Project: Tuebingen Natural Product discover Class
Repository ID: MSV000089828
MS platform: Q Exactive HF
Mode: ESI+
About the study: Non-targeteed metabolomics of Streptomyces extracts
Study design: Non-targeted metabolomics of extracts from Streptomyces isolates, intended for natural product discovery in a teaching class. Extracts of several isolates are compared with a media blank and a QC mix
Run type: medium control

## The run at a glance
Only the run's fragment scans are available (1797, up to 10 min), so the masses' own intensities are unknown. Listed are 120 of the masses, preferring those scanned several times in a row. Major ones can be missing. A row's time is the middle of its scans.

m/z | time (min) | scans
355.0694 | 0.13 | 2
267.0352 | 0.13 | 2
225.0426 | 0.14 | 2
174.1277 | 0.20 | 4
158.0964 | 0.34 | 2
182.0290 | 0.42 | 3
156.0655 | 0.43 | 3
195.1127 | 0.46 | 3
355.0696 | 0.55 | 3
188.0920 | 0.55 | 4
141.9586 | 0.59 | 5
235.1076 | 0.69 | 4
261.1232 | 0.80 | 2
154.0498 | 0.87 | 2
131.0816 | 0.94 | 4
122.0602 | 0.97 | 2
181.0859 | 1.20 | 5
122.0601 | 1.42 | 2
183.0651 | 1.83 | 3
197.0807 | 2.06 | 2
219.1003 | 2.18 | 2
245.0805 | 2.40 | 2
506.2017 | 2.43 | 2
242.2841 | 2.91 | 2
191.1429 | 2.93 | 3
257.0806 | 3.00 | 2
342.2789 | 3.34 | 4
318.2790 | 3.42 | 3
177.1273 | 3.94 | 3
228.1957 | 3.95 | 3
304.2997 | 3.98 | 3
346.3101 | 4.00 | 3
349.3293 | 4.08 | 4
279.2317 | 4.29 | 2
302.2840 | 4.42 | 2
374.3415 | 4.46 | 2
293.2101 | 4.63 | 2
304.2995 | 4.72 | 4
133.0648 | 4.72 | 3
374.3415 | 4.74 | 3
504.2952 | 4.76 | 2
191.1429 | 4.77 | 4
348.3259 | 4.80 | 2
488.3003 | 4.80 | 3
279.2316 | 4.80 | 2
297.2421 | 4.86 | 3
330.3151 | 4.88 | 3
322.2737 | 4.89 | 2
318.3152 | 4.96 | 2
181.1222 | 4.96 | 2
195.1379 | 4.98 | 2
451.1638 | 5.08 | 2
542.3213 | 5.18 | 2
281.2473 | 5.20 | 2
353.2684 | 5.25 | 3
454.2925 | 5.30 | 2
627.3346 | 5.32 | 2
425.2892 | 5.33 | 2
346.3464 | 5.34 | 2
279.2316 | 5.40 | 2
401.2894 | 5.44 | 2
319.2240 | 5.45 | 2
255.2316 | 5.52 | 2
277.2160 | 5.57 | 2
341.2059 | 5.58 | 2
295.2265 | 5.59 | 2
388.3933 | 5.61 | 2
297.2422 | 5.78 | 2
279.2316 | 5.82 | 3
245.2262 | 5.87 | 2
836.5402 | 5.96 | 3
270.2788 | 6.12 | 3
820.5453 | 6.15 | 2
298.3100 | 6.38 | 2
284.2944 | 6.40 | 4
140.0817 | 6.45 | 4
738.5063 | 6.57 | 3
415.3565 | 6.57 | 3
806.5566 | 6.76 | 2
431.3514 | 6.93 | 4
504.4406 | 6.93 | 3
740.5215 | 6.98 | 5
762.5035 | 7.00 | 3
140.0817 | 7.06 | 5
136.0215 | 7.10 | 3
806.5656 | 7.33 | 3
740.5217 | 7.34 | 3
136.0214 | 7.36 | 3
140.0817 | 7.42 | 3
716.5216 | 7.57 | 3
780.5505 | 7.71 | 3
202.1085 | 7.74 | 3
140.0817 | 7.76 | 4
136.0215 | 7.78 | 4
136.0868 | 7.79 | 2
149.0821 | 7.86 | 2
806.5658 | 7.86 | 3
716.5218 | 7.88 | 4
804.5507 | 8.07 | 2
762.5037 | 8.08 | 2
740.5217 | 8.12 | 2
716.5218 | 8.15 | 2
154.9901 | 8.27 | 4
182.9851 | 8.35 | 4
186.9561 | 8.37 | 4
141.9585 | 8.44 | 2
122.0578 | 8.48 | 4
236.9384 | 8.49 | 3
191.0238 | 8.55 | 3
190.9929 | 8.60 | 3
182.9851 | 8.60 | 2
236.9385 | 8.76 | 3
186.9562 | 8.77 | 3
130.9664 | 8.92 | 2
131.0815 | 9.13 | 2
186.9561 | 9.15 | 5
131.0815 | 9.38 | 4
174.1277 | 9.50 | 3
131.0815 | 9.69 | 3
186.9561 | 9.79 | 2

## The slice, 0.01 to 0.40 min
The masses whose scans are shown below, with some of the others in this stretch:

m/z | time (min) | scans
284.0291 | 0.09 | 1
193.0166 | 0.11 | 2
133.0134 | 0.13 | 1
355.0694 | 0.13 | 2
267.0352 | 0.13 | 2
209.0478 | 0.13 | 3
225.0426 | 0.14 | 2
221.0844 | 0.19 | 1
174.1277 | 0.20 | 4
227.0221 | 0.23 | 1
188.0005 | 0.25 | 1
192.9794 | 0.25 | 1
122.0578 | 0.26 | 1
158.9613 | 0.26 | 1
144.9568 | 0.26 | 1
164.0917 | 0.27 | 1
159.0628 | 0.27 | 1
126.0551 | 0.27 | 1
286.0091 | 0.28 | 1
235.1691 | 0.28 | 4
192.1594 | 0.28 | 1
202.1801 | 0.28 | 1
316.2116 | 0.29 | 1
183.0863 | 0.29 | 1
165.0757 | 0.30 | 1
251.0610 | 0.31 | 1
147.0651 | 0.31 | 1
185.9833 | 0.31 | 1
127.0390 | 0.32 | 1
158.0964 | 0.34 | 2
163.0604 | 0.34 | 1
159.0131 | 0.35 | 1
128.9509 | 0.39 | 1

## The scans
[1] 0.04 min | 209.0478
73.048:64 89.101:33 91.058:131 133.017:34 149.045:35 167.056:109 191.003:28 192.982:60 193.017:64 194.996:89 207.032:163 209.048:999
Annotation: Reads as siloxane background ion.

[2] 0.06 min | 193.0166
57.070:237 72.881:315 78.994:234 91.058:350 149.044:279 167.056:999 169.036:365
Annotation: Reads as siloxane background ion.

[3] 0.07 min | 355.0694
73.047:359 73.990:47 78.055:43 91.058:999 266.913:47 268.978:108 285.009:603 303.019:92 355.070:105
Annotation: Reads as siloxane background ion.

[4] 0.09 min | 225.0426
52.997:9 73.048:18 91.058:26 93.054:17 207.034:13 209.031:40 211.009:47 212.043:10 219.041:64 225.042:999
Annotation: Neutral losses: H2O to 207.034. Fragments with one fitting formula: 93.054 C3H9O3+.

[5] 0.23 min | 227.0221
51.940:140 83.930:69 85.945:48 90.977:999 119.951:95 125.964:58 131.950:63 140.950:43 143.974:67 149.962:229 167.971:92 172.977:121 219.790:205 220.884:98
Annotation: Reads as inorganic or metal-containing ion.

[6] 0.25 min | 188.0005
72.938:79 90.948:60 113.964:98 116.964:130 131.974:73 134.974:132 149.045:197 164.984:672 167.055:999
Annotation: Reads as siloxane background ion.

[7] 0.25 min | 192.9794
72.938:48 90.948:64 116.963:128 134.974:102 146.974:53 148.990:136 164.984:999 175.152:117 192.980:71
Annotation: Reads as inorganic or metal-containing ion.

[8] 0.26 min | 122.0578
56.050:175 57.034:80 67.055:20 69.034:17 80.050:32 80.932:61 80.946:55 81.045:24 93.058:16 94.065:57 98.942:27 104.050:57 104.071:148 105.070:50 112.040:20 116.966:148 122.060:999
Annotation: Fragments with one fitting formula: 81.045 C4H5N2+, 80.050 C5H6N+, 69.034 C4H5O+, 57.034 C3H5O+.

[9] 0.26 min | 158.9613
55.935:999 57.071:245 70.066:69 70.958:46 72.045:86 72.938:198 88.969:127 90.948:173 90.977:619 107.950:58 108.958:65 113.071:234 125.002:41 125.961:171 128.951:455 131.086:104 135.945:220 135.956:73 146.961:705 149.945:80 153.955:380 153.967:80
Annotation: Reads as salt cluster ion.

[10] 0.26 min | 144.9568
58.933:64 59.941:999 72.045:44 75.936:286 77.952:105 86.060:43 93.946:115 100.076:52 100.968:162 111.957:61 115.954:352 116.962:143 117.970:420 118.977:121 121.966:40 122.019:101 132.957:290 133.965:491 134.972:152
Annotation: Reads as inorganic or metal-containing ion.

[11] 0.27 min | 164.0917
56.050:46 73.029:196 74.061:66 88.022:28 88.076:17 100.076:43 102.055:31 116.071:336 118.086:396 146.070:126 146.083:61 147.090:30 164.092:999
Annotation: The ion is C6H14NO4+. Class: Carboxylic acids and derivatives.
Candidates for C6H13NO4 [M+H]+, with the chance of each: 0.37 Bicine, O=C(O)CN(CCO)CCO | 0.08 CC[N+]([O-])(CCO)CC(=O)O (in silico) | 0.55 not listed
Peaks: 56.050 C3H6N+ loss of C3H8O4 | 73.029 C3H5O2+ loss of C3H9NO2 | 74.061 C3H8NO+ loss of C3H6O3 | 88.076 C4H10NO+ loss of C2H4O3 | 100.076 C5H10NO+ loss of CH2O2 + H2O | 102.055 C4H8NO2+ loss of C2H6O2 | 116.071 C5H10NO2+ loss of CH4O2 | 118.086 C5H12NO2+ loss of CH2O2 | 164.092 C6H14NO4+ (precursor)

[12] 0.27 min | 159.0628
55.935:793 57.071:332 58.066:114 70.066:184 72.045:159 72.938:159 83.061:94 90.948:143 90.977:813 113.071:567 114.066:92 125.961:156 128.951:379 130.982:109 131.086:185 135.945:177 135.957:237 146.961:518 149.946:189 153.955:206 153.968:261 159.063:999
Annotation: Fragments with one fitting formula: 114.066 C4H8N3O+, 113.071 C5H9N2O+, 83.061 C4H7N2+.

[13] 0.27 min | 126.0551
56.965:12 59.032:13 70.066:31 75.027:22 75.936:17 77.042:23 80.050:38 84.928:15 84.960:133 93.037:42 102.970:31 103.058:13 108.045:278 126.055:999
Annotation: Likely formula C6H7NO2 ([M+H]+, ion C6H8NO2+).
Candidates for C6H7NO2 [M+H]+, with the chance of each: 0.13 4-Aminocatechol, Nc1ccc(O)c(O)c1 | 0.87 not listed
Peaks: 70.066 C4H8N+ loss of C2O2 | 80.050 C5H6N+ loss of CH2O2 | 108.045 C6H6NO+ loss of H2O | 126.055 C6H8NO2+ (precursor)

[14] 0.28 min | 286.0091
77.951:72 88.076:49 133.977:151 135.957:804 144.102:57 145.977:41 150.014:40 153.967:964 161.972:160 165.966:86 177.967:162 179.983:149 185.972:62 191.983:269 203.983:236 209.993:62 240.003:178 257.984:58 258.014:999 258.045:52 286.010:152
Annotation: Reads as inorganic or metal-containing ion.

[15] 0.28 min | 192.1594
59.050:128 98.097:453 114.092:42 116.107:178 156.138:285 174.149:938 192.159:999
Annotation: Putatively Triisopropanolamine (C9H21NO3, [M+H]+): CC(O)CN(CC(C)O)CC(C)O.
Peaks: 59.050 C3H7O+ loss of C6H15NO2 | 98.097 C6H12N+ | 114.092 C6H12NO+ | 116.107 C6H14NO+ loss of C3H8O2 | 156.138 C9H18NO+ loss of 2 H2O | 174.149 C9H20NO2+ loss of H2O | 192.159 C9H22NO3+ (precursor)

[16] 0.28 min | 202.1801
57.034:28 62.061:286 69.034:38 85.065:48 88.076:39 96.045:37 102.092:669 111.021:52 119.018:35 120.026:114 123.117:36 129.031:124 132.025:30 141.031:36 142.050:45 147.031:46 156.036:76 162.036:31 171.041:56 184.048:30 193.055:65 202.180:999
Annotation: [M+H]+ of C11H23NO2; probably 4-Hydroxy-1-(2-hydroxyethyl)-2,2,6,6-tetramethylpiperidine, CC1(C)CC(O)CC(C)(C)N1CCO or a near isomer.
Candidates for C11H23NO2 [M+H]+, with the chance of each: 0.47 4-Hydroxy-1-(2-hydroxyethyl)-2,2,6,6-tetramethylpiperidine, CC1(C)CC(O)CC(C)(C)N1CCO | 0.53 not listed
Peaks: 57.034 C3H5O+ loss of C8H19NO | 62.061 C2H8NO+ loss of C9H16O | 69.034 C4H5O+ | 85.065 C5H9O+ loss of C6H15NO | 88.076 C4H10NO+ loss of C7H14O | 102.092 C5H12NO+ loss of C6H12O | 123.117 C9H15+ | 202.180 C11H24NO2+ (precursor)

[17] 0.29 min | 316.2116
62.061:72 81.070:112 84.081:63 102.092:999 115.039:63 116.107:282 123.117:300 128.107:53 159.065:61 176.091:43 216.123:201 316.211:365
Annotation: Tentatively COC(=O)CCC(=O)OCCN1C(C)(C)CC(O)CC1(C)C or a related isomer (C16H29NO5, [M+H]+). Class: Fatty Acyls.
Candidates for C16H29NO5 [M+H]+, with the chance of each: 0.32 COC(=O)CCC(=O)OCCN1C(C)(C)CC(O)CC1(C)C | 0.06 C=C(CC(=O)OC)OOCCN1C(C)(C)CC(O)CC1(C)C | 0.05 COC(=O)CCC(=O)OCCN1C(C)(C)CCC(O)C1(C)C | 0.03 COC(=O)CCC(=O)OC1CC(C)(C)N(CCO)C(C)(C)C1 (in silico) | 0.54 not listed
Peaks: 62.061 C2H8NO+ | 81.070 C6H9+ | 84.081 C5H10N+ | 102.092 C5H12NO+ | 115.039 C5H7O3+ | 116.107 C6H14NO+ | 123.117 C9H15+ loss of C7H15NO5 | 128.107 C7H14NO+ loss of C9H16O4 | 159.065 C7H11O4+ loss of C9H19NO | 216.123 C10H18NO4+ loss of C6H12O | 316.211 C16H30NO5+ (precursor)

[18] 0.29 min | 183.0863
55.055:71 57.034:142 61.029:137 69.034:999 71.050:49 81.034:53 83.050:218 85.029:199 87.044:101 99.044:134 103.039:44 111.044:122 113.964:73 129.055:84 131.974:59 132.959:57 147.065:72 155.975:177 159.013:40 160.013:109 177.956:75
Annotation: Formula C6H14O6, ion [M+H]+. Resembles Mannitol (OCC(O)C(O)C(O)C(O)CO) but not peak for peak; possibly an isomer.
Peaks: 55.055 C4H7+ | 57.034 C3H5O+ | 61.029 C2H5O2+ loss of C4H10O4 | 69.034 C4H5O+ | 71.050 C4H7O+ | 81.034 C5H5O+ | 83.050 C5H7O+ | 85.029 C4H5O2+ | 87.044 C4H7O2+ | 99.044 C5H7O2+ | 103.039 C4H7O3+ | 111.044 C6H7O2+ | 129.055 C6H9O3+ loss of 3 H2O | 147.065 C6H11O4+ loss of 2 H2O

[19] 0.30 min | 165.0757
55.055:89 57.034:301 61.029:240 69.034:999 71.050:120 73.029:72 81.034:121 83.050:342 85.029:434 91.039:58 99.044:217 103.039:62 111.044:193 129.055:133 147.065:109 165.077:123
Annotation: Appears at about the same time as scan 18, and the two masses fit one molecule, C6H14O6, as [M+H]+ there and [M+H-H2O]+ here. The ion is then C6H13O5+.
Peaks: 55.055 C4H7+ loss of C2H6O5 | 57.034 C3H5O+ loss of C3H8O4 | 61.029 C2H5O2+ loss of C4H8O3 | 69.034 C4H5O+ | 71.050 C4H7O+ loss of C2H6O4 | 73.029 C3H5O2+ loss of C3H8O3 | 81.034 C5H5O+ | 83.050 C5H7O+ | 85.029 C4H5O2+ | 91.039 C3H7O3+ loss of C3H6O2 | 99.044 C5H7O2+ | 103.039 C4H7O3+ loss of C2H6O2 | 111.044 C6H7O2+ loss of 3 H2O | 129.055 C6H9O3+ loss of 2 H2O | 147.065 C6H11O4+ loss of H2O | 165.077 C6H13O5+ (precursor)

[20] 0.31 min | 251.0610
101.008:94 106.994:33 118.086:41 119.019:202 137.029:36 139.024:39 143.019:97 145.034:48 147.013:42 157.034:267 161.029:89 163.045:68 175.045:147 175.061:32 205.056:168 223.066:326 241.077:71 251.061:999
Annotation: Neutral losses: CO to 223.066, CH2O2 to 205.056, C5H8O4 to 119.019.

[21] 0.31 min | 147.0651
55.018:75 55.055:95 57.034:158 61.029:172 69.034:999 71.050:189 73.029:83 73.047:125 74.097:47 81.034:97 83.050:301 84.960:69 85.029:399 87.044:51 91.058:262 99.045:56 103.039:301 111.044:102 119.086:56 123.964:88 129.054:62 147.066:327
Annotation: Appears at about the same time as scan 18, and the two masses fit one molecule, C6H14O6, as [M+H]+ there and [M+H-2H2O]+ here. So this ion is probably C6H11O4+.
Peaks: 55.018 C3H3O+ loss of C3H8O3 | 55.055 C4H7+ loss of C2H4O4 | 57.034 C3H5O+ loss of C3H6O3 | 61.029 C2H5O2+ loss of C4H6O2 | 69.034 C4H5O+ loss of C2H6O3 | 71.050 C4H7O+ loss of C2H4O3 | 73.029 C3H5O2+ loss of C3H6O2 | 81.034 C5H5O+ | 83.050 C5H7O+ loss of CH2O2 + H2O | 85.029 C4H5O2+ loss of C2H6O2 | 87.044 C4H7O2+ loss of C2H4O2 | 99.045 C5H7O2+ loss of CH4O2 | 103.039 C4H7O3+ loss of C2H4O | 111.044 C6H7O2+ loss of 2 H2O | 129.054 C6H9O3+ loss of H2O | 147.066 C6H11O4+ (precursor)

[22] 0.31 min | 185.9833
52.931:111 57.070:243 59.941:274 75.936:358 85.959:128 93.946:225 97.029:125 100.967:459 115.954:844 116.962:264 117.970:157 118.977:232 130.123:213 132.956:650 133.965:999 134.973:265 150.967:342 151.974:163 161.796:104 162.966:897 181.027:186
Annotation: Reads as inorganic or metal-containing ion.

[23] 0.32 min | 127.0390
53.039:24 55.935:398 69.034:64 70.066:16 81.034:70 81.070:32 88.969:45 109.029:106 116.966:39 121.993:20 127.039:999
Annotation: Ion formula probably C6H7O3+.

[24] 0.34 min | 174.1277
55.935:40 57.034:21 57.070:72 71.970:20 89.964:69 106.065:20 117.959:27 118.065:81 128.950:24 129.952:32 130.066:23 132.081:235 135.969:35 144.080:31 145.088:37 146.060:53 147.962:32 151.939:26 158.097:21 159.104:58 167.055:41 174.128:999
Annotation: Likely formula C12H15N ([M+H]+, ion C12H16N+).
Candidates for C12H15N [M+H]+, with the chance of each: 0.14 2,2,4-Trimethyl-1,2-dihydroquinoline, CC1=CC(C)(C)Nc2ccccc21 | 0.04 CC1Cc2cccc3c2N1C(C)C3 | 0.82 not listed
Peaks: 57.070 C4H9+ loss of C8H7N | 106.065 C7H8N+ loss of C5H8 | 118.065 C8H8N+ loss of C4H8 | 130.066 C9H8N+ loss of C3H8 | 132.081 C9H10N+ loss of C3H6 | 145.088 C10H11N+• | 158.097 C11H12N+ loss of CH4 | 159.104 C11H13N+• | 174.128 C12H16N+ (precursor)

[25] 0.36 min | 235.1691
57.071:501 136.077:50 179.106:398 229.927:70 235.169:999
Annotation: Likely formula C15H22O2 ([M+H]+, ion C15H23O2+).
Candidates for C15H22O2 [M+H]+, with the chance of each: 0.44 3,5-Ditert-butyl-4-hydroxybenzaldehyde, CC(C)(C)c1cc(C=O)cc(C(C)(C)C)c1O | 0.08 3,5-Di-tert-butylsalicylaldehyde, CC(C)(C)c1cc(C=O)c(O)c(C(C)(C)C)c1 | 0.48 not listed
Peaks: 57.071 C4H9+ loss of C11H14O2 | 179.106 C11H15O2+ loss of C4H8 | 235.169 C15H23O2+ (precursor)

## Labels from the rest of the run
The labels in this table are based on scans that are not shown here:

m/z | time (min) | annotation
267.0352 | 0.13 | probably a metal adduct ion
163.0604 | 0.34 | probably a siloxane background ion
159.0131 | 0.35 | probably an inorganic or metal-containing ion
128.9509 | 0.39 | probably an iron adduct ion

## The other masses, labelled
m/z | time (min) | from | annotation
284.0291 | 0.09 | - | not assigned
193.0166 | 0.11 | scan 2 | probably a siloxane background ion
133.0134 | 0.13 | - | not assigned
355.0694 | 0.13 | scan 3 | probably a siloxane background ion
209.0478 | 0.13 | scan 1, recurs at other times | probably a siloxane background ion (perhaps background, or a peak's tail)
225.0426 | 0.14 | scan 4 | not assigned
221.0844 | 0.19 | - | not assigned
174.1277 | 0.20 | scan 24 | probably C12H15N [M+H]+
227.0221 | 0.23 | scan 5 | probably an inorganic or metal-containing ion
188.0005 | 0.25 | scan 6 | probably a siloxane background ion
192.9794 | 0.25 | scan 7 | probably an inorganic or metal-containing ion
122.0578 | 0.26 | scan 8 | not assigned
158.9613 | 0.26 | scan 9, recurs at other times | probably a salt cluster ion (perhaps background, or a peak's tail)
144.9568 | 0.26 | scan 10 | probably an inorganic or metal-containing ion
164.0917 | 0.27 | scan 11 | C6H14NO4+
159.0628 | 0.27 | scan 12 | not assigned
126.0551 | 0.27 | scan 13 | probably C6H7NO2 [M+H]+
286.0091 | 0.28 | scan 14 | probably an inorganic or metal-containing ion
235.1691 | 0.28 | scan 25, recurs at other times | probably C15H22O2 [M+H]+ (perhaps background, or a peak's tail)
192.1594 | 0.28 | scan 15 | putatively Triisopropanolamine, C9H21NO3 [M+H]+, usually a lab contaminant
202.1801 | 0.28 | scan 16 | likely 4-Hydroxy-1-(2-hydroxyethyl)-2,2,6,6-tetramethylpiperidine or an isomer, C11H23NO2 [M+H]+, usually a lab contaminant
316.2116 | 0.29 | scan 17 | tentatively COC(=O)CCC(=O)OCCN1C(C)(C)CC(O)CC1(C)C or an isomer, C16H29NO5 [M+H]+, usually a lab contaminant
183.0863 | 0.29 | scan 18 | tentatively Mannitol or an isomer, C6H14O6 [M+H]+
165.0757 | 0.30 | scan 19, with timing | probably [M+H-H2O]+ of the molecule that gives 183.0863 (tentatively Mannitol or an isomer)
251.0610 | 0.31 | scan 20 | not assigned
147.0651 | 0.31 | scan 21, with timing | probably [M+H-2H2O]+ of the molecule that gives 183.0863 (tentatively Mannitol or an isomer)
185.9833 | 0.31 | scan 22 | probably an inorganic or metal-containing ion
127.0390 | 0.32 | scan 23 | tentatively C6H7O3+
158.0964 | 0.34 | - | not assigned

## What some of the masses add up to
- At 0.29 min, 3 masses probably come from one molecule, tentatively Mannitol or an isomer (C6H14O6): 183.0863 [M+H]+, 165.0757 [M+H-H2O]+ and 147.0651 [M+H-2H2O]+.